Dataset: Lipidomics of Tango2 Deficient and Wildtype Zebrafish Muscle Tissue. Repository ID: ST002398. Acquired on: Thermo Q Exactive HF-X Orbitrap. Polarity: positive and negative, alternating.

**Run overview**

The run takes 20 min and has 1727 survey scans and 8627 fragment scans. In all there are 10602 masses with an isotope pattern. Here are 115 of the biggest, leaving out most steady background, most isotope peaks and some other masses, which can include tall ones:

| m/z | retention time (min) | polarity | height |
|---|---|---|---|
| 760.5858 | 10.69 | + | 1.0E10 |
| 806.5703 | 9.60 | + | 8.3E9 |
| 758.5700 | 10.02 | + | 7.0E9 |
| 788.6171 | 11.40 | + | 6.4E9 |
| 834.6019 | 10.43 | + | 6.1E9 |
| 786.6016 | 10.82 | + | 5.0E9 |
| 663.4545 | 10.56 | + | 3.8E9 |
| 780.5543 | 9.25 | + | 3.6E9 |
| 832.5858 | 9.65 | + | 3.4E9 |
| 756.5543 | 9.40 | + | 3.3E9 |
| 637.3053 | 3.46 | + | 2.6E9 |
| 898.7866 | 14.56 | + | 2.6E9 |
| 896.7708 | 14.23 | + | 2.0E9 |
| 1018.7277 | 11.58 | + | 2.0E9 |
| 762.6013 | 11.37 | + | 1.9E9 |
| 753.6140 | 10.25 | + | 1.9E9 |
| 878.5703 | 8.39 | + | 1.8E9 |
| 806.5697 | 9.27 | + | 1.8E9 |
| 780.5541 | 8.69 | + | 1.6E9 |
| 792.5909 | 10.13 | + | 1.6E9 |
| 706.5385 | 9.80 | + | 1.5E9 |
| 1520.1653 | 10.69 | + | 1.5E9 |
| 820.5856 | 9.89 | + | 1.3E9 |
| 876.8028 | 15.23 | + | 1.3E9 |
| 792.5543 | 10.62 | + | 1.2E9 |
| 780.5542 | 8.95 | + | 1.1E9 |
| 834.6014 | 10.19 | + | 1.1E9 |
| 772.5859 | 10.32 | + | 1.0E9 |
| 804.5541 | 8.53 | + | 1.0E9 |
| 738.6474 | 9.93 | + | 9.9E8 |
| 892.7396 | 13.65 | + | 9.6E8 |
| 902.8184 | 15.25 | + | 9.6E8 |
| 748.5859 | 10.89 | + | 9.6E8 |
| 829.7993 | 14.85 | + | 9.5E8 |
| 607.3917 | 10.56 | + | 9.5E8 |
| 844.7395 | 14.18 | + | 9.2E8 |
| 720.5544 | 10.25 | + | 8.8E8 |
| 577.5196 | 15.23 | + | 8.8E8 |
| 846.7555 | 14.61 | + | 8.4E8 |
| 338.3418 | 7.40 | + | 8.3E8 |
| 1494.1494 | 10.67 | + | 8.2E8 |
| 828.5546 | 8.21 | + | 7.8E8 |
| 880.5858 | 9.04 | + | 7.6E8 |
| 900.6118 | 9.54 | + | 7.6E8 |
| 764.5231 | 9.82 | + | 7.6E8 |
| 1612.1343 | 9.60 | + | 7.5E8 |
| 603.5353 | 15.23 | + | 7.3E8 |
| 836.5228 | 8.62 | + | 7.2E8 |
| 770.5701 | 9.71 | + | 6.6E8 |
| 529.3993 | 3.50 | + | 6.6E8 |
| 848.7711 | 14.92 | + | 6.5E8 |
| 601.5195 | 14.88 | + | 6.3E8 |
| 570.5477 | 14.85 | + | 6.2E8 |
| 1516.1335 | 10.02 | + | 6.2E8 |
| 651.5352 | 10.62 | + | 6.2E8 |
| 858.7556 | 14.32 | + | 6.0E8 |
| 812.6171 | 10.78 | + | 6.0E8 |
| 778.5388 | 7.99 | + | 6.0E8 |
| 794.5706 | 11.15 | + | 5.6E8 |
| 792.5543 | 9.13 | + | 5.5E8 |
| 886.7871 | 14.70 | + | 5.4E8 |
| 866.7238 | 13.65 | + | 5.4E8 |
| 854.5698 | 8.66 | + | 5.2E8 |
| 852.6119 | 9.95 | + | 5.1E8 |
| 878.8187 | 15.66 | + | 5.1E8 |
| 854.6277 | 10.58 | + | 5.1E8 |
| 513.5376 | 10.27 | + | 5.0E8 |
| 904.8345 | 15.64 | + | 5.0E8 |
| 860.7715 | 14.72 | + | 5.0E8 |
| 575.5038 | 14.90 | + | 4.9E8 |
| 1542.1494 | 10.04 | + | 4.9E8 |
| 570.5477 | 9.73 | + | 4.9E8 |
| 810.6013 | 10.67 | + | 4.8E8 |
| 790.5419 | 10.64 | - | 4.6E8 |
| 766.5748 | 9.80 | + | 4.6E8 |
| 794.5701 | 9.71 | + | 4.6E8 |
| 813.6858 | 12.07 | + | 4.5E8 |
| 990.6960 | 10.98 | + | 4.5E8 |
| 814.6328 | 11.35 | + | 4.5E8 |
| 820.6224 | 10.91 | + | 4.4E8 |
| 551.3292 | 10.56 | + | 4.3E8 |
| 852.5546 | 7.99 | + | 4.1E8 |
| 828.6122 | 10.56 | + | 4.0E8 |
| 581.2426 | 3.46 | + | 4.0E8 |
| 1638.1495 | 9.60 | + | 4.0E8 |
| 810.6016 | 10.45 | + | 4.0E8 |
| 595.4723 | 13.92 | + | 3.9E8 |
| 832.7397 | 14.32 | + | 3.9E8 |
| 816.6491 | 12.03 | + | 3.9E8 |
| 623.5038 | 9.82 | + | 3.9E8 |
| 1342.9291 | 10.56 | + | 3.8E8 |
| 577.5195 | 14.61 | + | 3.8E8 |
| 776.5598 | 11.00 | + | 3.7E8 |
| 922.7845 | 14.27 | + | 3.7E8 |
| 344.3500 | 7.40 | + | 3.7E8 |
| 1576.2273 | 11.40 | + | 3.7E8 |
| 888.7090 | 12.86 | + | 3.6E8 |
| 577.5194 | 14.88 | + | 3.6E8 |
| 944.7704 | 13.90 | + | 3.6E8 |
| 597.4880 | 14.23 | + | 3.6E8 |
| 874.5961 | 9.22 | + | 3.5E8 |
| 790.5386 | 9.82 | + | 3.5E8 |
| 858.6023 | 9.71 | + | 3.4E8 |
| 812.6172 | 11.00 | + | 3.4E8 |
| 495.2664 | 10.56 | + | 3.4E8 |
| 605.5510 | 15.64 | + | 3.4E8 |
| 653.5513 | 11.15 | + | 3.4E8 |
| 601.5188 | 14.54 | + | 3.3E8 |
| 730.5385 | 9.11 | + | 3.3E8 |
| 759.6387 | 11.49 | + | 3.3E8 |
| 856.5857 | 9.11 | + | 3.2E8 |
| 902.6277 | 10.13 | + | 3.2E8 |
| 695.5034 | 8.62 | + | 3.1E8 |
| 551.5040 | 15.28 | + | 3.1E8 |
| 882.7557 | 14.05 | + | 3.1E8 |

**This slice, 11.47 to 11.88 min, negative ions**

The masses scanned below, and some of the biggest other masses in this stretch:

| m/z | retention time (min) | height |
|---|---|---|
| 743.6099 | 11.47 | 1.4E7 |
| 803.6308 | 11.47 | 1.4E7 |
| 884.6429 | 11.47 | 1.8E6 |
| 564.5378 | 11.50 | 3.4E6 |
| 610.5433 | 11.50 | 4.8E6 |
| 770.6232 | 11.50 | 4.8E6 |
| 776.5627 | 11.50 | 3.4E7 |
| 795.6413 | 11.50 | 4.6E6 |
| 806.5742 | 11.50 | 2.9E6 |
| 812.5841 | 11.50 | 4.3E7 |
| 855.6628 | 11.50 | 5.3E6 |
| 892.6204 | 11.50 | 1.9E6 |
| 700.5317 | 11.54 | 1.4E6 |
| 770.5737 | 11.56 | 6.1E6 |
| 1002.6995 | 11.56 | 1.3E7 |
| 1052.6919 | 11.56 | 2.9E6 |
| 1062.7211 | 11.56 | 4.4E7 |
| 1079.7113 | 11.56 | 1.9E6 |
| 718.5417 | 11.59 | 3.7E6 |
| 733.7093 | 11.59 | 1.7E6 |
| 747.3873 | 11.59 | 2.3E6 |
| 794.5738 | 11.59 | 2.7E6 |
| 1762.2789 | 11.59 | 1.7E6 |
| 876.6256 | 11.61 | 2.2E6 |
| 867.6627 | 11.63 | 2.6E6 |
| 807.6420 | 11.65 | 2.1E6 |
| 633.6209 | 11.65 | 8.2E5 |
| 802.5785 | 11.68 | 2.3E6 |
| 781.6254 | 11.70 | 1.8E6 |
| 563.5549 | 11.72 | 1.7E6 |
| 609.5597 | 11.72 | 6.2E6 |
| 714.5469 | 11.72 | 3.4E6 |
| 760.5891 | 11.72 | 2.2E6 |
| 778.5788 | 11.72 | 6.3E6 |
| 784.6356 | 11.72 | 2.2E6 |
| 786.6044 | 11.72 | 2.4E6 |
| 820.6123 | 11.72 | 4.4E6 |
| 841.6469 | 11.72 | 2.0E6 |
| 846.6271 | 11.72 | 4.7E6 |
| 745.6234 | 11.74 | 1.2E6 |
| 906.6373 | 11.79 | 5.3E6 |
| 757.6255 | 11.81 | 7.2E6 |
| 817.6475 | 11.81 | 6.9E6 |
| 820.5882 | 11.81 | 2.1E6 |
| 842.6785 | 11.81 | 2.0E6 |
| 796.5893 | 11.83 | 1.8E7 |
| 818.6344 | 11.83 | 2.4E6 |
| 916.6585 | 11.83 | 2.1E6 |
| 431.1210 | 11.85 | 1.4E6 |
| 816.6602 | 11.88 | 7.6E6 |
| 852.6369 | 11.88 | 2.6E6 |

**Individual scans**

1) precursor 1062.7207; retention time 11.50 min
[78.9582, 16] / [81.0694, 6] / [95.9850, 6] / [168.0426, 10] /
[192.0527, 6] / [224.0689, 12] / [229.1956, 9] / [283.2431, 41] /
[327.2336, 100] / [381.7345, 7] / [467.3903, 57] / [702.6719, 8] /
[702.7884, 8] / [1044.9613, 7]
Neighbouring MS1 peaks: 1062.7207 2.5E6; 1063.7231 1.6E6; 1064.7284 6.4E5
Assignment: Lipid PC 54:12 (C62H100NO8P, [M+HCOO]-); chains and positions are not fixed.
Peak formulas, by exact mass: 168.0426 = C8H8O4-•; 192.0527 = C6H10NO6-; 224.0689 = C11H12O5-•; 283.2431 = C21H31-

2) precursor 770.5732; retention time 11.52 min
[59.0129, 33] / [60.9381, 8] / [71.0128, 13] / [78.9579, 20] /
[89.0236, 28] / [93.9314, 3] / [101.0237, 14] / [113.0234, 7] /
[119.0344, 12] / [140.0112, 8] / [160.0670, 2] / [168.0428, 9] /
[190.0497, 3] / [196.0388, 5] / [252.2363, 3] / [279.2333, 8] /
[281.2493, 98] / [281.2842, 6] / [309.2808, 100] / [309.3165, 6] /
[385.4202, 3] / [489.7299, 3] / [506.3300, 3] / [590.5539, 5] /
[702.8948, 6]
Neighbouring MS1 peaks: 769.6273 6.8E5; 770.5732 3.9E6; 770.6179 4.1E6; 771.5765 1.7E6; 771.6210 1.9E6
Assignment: Ion C43H81NO8P-, likely [M-H]- of C43H82NO8P; structure open. A better scan would help confirm this. The spectrum may be mixed.
Peak formulas, by exact mass: 196.0388 = C5H11NO5P-; 279.2333 = C18H31O2-; 281.2493 = C18H33O2-; 309.2808 = C20H37O2-; 309.3165 = C21H41O-; 590.5539 = C38H72NO3-

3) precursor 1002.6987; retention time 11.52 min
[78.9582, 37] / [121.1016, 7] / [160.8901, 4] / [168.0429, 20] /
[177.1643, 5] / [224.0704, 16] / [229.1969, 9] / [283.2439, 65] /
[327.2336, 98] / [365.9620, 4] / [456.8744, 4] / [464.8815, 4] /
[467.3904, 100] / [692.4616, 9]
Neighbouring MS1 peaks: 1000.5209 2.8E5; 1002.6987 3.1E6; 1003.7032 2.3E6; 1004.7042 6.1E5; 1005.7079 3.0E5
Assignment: Ion formula probably C61H97NO8P-. This ion alone may not settle the call.
Peak formulas, by exact mass: 168.0429 = C4H11NO4P-; 224.0704 = C7H15NO5P-; 229.1969 = C17H25-; 283.2439 = C21H31-

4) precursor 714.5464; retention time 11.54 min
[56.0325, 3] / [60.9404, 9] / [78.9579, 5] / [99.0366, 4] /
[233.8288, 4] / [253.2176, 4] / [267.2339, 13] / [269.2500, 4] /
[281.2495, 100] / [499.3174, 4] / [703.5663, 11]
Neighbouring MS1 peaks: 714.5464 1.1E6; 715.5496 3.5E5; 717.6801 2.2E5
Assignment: Ion C40H77NO7P-, likely [M-H]- of C40H78NO7P; structure open. Class: Glycerophospholipids.
Peak formulas, by exact mass: 253.2176 = C16H29O2-; 267.2339 = C17H31O2-; 269.2500 = C17H33O2-; 281.2495 = C18H33O2-

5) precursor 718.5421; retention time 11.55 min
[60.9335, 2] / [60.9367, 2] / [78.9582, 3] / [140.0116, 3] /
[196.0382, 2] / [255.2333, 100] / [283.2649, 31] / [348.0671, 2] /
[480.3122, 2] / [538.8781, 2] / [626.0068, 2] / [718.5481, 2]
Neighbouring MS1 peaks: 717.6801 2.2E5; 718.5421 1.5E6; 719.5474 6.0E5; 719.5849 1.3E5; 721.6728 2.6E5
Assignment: Level 3: PE 16:0_18:0 | C39H78NO8P | [M-H]-. The spectrum gives chain length, not branching or attachment site.
Peak formulas, by exact mass: 255.2333 = C16H31O2-; 283.2649 = C18H35O2-; 718.5481 = precursor

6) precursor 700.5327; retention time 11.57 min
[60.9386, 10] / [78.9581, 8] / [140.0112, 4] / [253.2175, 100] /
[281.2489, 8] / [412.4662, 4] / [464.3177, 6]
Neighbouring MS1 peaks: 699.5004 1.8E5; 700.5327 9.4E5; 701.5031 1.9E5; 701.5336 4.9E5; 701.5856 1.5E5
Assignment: Ion C39H75NO7P-, likely [M-H]- of C39H76NO7P; structure open.
Peak formulas, by exact mass: 253.2175 = C16H29O2-; 281.2489 = C18H33O2-; 464.3177 = C23H47NO6P-

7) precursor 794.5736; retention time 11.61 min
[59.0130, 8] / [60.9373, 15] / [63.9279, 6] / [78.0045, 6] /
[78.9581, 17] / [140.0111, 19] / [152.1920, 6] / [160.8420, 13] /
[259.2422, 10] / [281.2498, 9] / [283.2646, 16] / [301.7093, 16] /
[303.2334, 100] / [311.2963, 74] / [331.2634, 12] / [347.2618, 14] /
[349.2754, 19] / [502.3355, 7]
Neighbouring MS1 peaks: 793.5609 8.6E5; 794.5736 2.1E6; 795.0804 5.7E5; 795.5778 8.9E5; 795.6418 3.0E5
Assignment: phosphatidylethanolamine; PE 20:0_20:4; C45H82NO8P; [M-H]-.
Peak formulas, by exact mass: 281.2498 = C18H33O2-; 283.2646 = C18H35O2-; 303.2334 = C20H31O2-; 311.2963 = C20H39O2-; 347.2618 = C22H35O3-; 349.2754 = C22H37O3-

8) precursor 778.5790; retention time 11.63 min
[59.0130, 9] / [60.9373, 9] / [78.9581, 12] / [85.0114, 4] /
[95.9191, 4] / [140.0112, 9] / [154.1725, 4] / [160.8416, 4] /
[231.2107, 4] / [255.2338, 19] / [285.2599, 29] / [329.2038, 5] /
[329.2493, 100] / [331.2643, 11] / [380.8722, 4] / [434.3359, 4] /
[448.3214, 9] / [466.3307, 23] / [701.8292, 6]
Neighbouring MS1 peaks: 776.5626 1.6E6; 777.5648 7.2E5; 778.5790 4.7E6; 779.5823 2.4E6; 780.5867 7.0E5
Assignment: Ion C45H81NO7P-, likely [M-H]- of C45H82NO7P; structure open. Class: Glycerophospholipids.
Peak formulas, by exact mass: 255.2338 = C16H31O2-; 285.2599 = C21H33-; 329.2493 = C22H33O2-; 331.2643 = C22H35O2-; 448.3214 = C23H47NO5P-; 466.3307 = C23H49NO6P-

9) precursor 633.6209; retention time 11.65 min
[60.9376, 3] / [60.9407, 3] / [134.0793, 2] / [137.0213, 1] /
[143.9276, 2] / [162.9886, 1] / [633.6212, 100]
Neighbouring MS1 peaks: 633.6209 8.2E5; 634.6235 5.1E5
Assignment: Likely inorganic or metal-containing ion.

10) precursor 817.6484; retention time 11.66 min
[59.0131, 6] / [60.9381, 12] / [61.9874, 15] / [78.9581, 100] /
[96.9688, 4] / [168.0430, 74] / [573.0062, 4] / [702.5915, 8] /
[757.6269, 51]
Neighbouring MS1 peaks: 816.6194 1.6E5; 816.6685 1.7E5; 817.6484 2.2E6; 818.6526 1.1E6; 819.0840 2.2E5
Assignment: Level 3: SM 39:1;O2 | C44H89N2O6P | [M+HCOO]-.
Peak formulas, by exact mass: 168.0430 = C4H11NO4P-; 757.6269 = C43H86N2O6P- loss of C2H4O2

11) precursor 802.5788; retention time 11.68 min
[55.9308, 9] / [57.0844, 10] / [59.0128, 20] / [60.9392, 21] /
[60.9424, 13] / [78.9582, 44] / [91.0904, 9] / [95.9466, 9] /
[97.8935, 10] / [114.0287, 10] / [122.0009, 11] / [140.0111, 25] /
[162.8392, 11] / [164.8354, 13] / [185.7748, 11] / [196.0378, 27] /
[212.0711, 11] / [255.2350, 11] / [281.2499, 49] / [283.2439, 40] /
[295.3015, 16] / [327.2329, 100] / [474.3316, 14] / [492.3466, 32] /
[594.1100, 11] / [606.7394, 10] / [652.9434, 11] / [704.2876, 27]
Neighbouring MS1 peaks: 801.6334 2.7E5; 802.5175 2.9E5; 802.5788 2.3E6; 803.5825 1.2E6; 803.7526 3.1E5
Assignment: Probably PE O-42:7, C47H82NO7P, as [M-H]-.
Peak formulas, by exact mass: 122.0009 = C2H5NO3P-; 212.0711 = C6H15NO5P-; 255.2350 = C16H31O2-; 281.2499 = C18H33O2-; 283.2439 = C21H31-; 295.3015 = C20H39O-; 492.3466 = C25H51NO6P-

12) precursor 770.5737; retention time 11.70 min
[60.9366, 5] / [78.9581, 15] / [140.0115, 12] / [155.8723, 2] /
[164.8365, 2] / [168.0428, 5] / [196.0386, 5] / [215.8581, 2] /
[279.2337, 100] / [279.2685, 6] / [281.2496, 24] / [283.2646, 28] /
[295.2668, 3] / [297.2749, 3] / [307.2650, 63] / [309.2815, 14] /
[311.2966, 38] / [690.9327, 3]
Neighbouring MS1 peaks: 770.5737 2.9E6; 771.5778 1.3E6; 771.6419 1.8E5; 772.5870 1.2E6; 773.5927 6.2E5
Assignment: PE 38:2, C43H82NO8P, [M-H]-; phosphatidylethanolamine by its class-specific fragments. Only the total of carbons and double bonds is known.
Peak formulas, by exact mass: 140.0115 = C2H7NO4P-; 196.0386 = C5H11NO5P-; 279.2337 = C18H31O2-; 281.2496 = C18H33O2-; 283.2646 = C18H35O2-; 307.2650 = C20H35O2-; 309.2815 = C20H37O2-; 311.2966 = C20H39O2-

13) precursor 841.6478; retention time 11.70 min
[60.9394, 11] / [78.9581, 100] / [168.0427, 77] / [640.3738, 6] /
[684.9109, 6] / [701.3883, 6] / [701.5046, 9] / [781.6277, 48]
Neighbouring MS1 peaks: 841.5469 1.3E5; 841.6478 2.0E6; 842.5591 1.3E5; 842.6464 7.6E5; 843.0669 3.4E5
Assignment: The ion is best explained as C47H90N2O8P-.
Peak formulas, by exact mass: 168.0427 = C8H8O4-•; 781.6277 = C45H86N2O6P- loss of C2H4O2

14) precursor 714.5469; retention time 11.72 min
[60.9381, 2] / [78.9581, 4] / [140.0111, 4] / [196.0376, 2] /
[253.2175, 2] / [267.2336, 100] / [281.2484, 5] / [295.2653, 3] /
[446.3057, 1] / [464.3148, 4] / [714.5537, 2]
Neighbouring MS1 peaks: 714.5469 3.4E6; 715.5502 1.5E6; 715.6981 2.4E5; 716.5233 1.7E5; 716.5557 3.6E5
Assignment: Ion C40H77NO7P-, likely [M-H]- of C40H78NO7P; structure open.
Peak formulas, by exact mass: 267.2336 = C17H31O2-; 281.2484 = C18H33O2-; 464.3148 = C23H47NO6P-; 714.5537 = precursor

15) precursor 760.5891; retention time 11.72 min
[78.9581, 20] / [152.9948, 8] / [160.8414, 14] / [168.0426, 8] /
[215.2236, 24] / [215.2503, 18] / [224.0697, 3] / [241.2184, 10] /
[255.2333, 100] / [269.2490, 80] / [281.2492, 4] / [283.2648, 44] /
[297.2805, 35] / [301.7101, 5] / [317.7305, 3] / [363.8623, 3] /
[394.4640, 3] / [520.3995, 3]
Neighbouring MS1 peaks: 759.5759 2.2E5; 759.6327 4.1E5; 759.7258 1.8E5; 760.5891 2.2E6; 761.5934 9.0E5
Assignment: Ion C42H83NO8P-, likely [M-H]- of C42H84NO8P; structure open. Class: Glycerophospholipids.
Peak formulas, by exact mass: 241.2184 = C15H29O2-; 255.2333 = C16H31O2-; 269.2490 = C17H33O2-; 281.2492 = C18H33O2-; 283.2648 = C18H35O2-; 297.2805 = C19H37O2-

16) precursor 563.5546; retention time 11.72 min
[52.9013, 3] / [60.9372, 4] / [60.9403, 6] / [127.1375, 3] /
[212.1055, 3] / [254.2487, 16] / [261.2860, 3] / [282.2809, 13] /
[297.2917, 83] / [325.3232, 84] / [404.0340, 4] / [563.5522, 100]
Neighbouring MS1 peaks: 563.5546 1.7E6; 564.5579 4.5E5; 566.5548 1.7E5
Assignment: Ion C36H71N2O2-, likely [M-H]- of C36H72N2O2; structure open.
Peak formulas, by exact mass: 254.2487 = C16H32NO-; 282.2809 = C18H36NO-; 297.2917 = C18H37N2O-; 325.3232 = C20H41N2O-; 563.5522 = precursor
Possible structures for C36H72N2O2 [M-H]- (probability): N-[2-(hexadecanoylamino)ethyl]octadecanamide, CCCCCCCCCCCCCCCCCC(=O)NCCNC(=O)CCCCCCCCCCCCCCC: 46%; none of these: 54%

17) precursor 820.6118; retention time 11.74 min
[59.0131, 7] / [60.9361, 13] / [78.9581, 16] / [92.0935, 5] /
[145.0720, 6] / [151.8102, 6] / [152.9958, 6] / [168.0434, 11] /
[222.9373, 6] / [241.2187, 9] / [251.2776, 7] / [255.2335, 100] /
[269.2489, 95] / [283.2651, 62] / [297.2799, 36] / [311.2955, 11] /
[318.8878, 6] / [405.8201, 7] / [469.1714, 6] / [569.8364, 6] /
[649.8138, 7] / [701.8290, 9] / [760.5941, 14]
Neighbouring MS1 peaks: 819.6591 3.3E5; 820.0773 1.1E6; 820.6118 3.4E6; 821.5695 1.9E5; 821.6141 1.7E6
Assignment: [M+HCOO]- of PC 35:0, C43H86NO8P (rule-based lipid annotation).
Peak formulas, by exact mass: 152.9958 = C3H6O5P-; 168.0434 = C4H11NO4P-; 241.2187 = C15H29O2-; 255.2335 = C16H31O2-; 269.2489 = C17H33O2-; 283.2651 = C18H35O2-; 297.2799 = C19H37O2-; 311.2955 = C20H39O2-

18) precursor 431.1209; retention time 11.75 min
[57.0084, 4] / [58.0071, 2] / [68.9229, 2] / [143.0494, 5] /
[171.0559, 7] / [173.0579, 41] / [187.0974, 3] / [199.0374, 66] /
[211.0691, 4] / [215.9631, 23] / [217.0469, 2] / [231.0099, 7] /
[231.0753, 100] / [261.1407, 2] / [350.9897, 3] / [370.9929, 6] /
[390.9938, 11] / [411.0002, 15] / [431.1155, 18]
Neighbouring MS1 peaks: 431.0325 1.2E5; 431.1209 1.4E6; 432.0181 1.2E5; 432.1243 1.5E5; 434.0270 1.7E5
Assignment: No confident match or formula.

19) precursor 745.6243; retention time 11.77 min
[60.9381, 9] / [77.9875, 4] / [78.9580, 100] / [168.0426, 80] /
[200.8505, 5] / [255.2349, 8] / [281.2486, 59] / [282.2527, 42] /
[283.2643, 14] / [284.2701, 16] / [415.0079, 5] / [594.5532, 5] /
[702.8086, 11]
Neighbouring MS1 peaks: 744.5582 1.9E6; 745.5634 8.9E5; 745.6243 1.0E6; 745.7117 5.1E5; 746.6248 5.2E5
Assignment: Ion formula probably C42H86N2O6P-. This ion alone may not settle the call. The spectrum may be mixed.

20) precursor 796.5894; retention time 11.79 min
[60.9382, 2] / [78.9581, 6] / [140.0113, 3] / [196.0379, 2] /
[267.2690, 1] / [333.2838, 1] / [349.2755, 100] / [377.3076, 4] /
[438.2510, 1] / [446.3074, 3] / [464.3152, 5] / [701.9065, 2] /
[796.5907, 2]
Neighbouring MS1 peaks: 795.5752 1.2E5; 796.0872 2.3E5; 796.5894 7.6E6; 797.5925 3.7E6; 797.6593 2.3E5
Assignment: Ion C45H83NO8P-, likely [M-H]- of C45H84NO8P; structure open. Class: Glycerophospholipids.
Peak formulas, by exact mass: 349.2755 = C22H37O3-; 464.3152 = C23H47NO6P-; 796.5907 = precursor
Possible structures for C45H84NO8P [M-H]- (probability): CCCCCCCCCCCCCCCCC=COC(COC(=O)CCCCCCCCCCc1oc(CCCCC)c(C)c1C)COP(=O)(O)OCCN (in silico): 9%; CCCCCCCCCCCCCCCCC=COCC(COP(=O)(O)OCCN)OC(=O)CCCCCCCCCCc1oc(CCCCC)c(C)c1C (in silico): 4%; none of these: 87%

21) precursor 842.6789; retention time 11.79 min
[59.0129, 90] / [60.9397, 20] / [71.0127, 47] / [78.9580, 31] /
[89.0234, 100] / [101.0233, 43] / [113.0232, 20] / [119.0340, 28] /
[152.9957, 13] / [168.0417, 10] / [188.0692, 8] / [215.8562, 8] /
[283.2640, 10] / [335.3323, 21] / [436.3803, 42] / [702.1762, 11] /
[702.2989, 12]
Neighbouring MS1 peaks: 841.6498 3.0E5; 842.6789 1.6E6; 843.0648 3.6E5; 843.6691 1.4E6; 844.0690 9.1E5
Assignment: Ion formula probably C48H92NO10-. A better scan would help confirm this.

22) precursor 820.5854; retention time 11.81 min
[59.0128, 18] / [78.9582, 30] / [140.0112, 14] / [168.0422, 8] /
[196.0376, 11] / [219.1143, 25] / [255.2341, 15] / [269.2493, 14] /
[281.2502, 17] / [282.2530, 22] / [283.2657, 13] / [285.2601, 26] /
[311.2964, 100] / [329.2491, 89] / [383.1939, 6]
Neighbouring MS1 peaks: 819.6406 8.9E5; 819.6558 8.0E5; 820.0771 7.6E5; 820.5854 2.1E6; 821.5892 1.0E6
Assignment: Lipid: PE 20:0_22:5 (C47H84NO8P, [M-H]-). Chain lengths come from the fragments; sn-positions and double-bond positions are open.
Peak formulas, by exact mass: 140.0112 = C6H4O4-•; 196.0376 = C9H8O5-•; 255.2341 = C16H31O2-; 269.2493 = C17H33O2-; 281.2502 = C18H33O2-; 283.2657 = C18H35O2-; 285.2601 = C21H33-; 311.2964 = C20H39O2-; 329.2491 = C22H33O2-

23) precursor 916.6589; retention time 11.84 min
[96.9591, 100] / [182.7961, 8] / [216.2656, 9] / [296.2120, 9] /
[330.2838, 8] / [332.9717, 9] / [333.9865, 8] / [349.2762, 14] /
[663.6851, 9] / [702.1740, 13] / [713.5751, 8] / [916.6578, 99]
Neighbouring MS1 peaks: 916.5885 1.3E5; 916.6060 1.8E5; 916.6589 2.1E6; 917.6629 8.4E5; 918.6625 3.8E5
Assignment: Ion formula probably C50H94NO11S-.

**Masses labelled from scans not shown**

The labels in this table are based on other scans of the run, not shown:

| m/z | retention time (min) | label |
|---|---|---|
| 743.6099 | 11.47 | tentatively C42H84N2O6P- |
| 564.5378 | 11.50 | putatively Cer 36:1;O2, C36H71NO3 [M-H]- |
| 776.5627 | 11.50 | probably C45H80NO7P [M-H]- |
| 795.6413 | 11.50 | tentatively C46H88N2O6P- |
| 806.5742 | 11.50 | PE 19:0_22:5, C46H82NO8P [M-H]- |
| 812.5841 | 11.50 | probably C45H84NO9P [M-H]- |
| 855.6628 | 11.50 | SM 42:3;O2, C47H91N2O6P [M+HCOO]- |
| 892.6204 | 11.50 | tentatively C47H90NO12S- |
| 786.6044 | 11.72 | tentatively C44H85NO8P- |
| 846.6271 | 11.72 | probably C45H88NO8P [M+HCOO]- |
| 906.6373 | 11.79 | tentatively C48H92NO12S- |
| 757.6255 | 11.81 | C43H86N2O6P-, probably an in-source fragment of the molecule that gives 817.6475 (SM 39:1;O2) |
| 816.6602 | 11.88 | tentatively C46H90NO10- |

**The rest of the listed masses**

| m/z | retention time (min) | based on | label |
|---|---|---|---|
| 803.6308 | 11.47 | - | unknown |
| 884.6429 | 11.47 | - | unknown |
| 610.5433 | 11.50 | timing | probably [M+HCOO]- of the molecule that gives 564.5378 (putatively Cer 36:1;O2) |
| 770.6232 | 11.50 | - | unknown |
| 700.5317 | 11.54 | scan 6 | probably C39H76NO7P [M-H]- |
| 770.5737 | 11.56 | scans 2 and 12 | PE 38:2, C43H82NO8P [M-H]- |
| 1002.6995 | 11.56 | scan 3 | tentatively C61H97NO8P- |
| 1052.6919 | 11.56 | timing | probably [M+Cl]- of the molecule that gives 1062.7211 (PC 54:12) |
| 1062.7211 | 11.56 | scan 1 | PC 54:12, C62H100NO8P [M+HCOO]- |
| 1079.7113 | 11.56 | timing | probably [M+NO3]- of the molecule that gives 1062.7211 (PC 54:12) |
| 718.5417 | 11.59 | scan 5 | PE 16:0_18:0, C39H78NO8P [M-H]- |
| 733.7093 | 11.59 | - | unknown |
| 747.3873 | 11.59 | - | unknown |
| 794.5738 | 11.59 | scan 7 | PE 20:0_20:4, C45H82NO8P [M-H]- |
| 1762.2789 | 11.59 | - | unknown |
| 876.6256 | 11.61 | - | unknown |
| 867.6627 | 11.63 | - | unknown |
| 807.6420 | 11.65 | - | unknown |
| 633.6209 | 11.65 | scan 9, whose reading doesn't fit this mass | unknown |
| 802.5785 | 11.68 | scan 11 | likely PE O-42:7, C47H82NO7P [M-H]- |
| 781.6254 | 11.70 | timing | probably an in-source fragment of the molecule that gives 841.6469 (C47H90N2O8P-) |
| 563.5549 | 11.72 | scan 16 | probably C36H72N2O2 [M-H]- |
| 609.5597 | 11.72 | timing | probably [M+HCOO]- of the molecule that gives 563.5549 (C36H72N2O2) |
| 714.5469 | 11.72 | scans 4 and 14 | probably C40H78NO7P [M-H]- |
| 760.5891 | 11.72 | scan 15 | probably C42H84NO8P [M-H]- |
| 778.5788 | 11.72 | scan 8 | probably C45H82NO7P [M-H]- |
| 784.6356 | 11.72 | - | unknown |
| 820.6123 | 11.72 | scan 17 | PC 35:0, C43H86NO8P [M+HCOO]- |
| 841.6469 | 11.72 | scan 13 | C47H90N2O8P- |
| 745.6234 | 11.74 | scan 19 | tentatively C42H86N2O6P- (the spectrum may be mixed) |
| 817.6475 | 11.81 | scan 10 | SM 39:1;O2, C44H89N2O6P [M+HCOO]- |
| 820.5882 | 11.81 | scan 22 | PE 20:0_22:5, C47H84NO8P [M-H]- |
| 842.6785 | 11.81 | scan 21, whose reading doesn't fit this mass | unknown |
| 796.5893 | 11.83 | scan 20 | probably C45H84NO8P [M-H]- |
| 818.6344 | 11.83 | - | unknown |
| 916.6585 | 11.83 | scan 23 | tentatively C50H94NO11S- |
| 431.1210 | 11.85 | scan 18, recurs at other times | unknown (perhaps background, or a peak's tail) |
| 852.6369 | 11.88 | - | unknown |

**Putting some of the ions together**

- At 11.50 min, 2 masses probably come from one molecule, putatively Cer 36:1;O2 (C36H71NO3): 564.5378 [M-H]- and 610.5433 [M+HCOO]-.
- At 11.56 min, 3 masses probably come from one molecule, PC 54:12 (C62H100NO8P): 1062.7211 [M+HCOO]-, 1052.6919 [M+Cl]- and 1079.7113 [M+NO3]-.
- At 11.72 min, 2 masses probably come from one molecule, C36H72N2O2: 563.5549 [M-H]- and 609.5597 [M+HCOO]-.
- At 11.81 min, 2 masses probably come from one molecule, SM 39:1;O2 (C44H89N2O6P): 817.6475 [M+HCOO]- and 757.6255 fragment.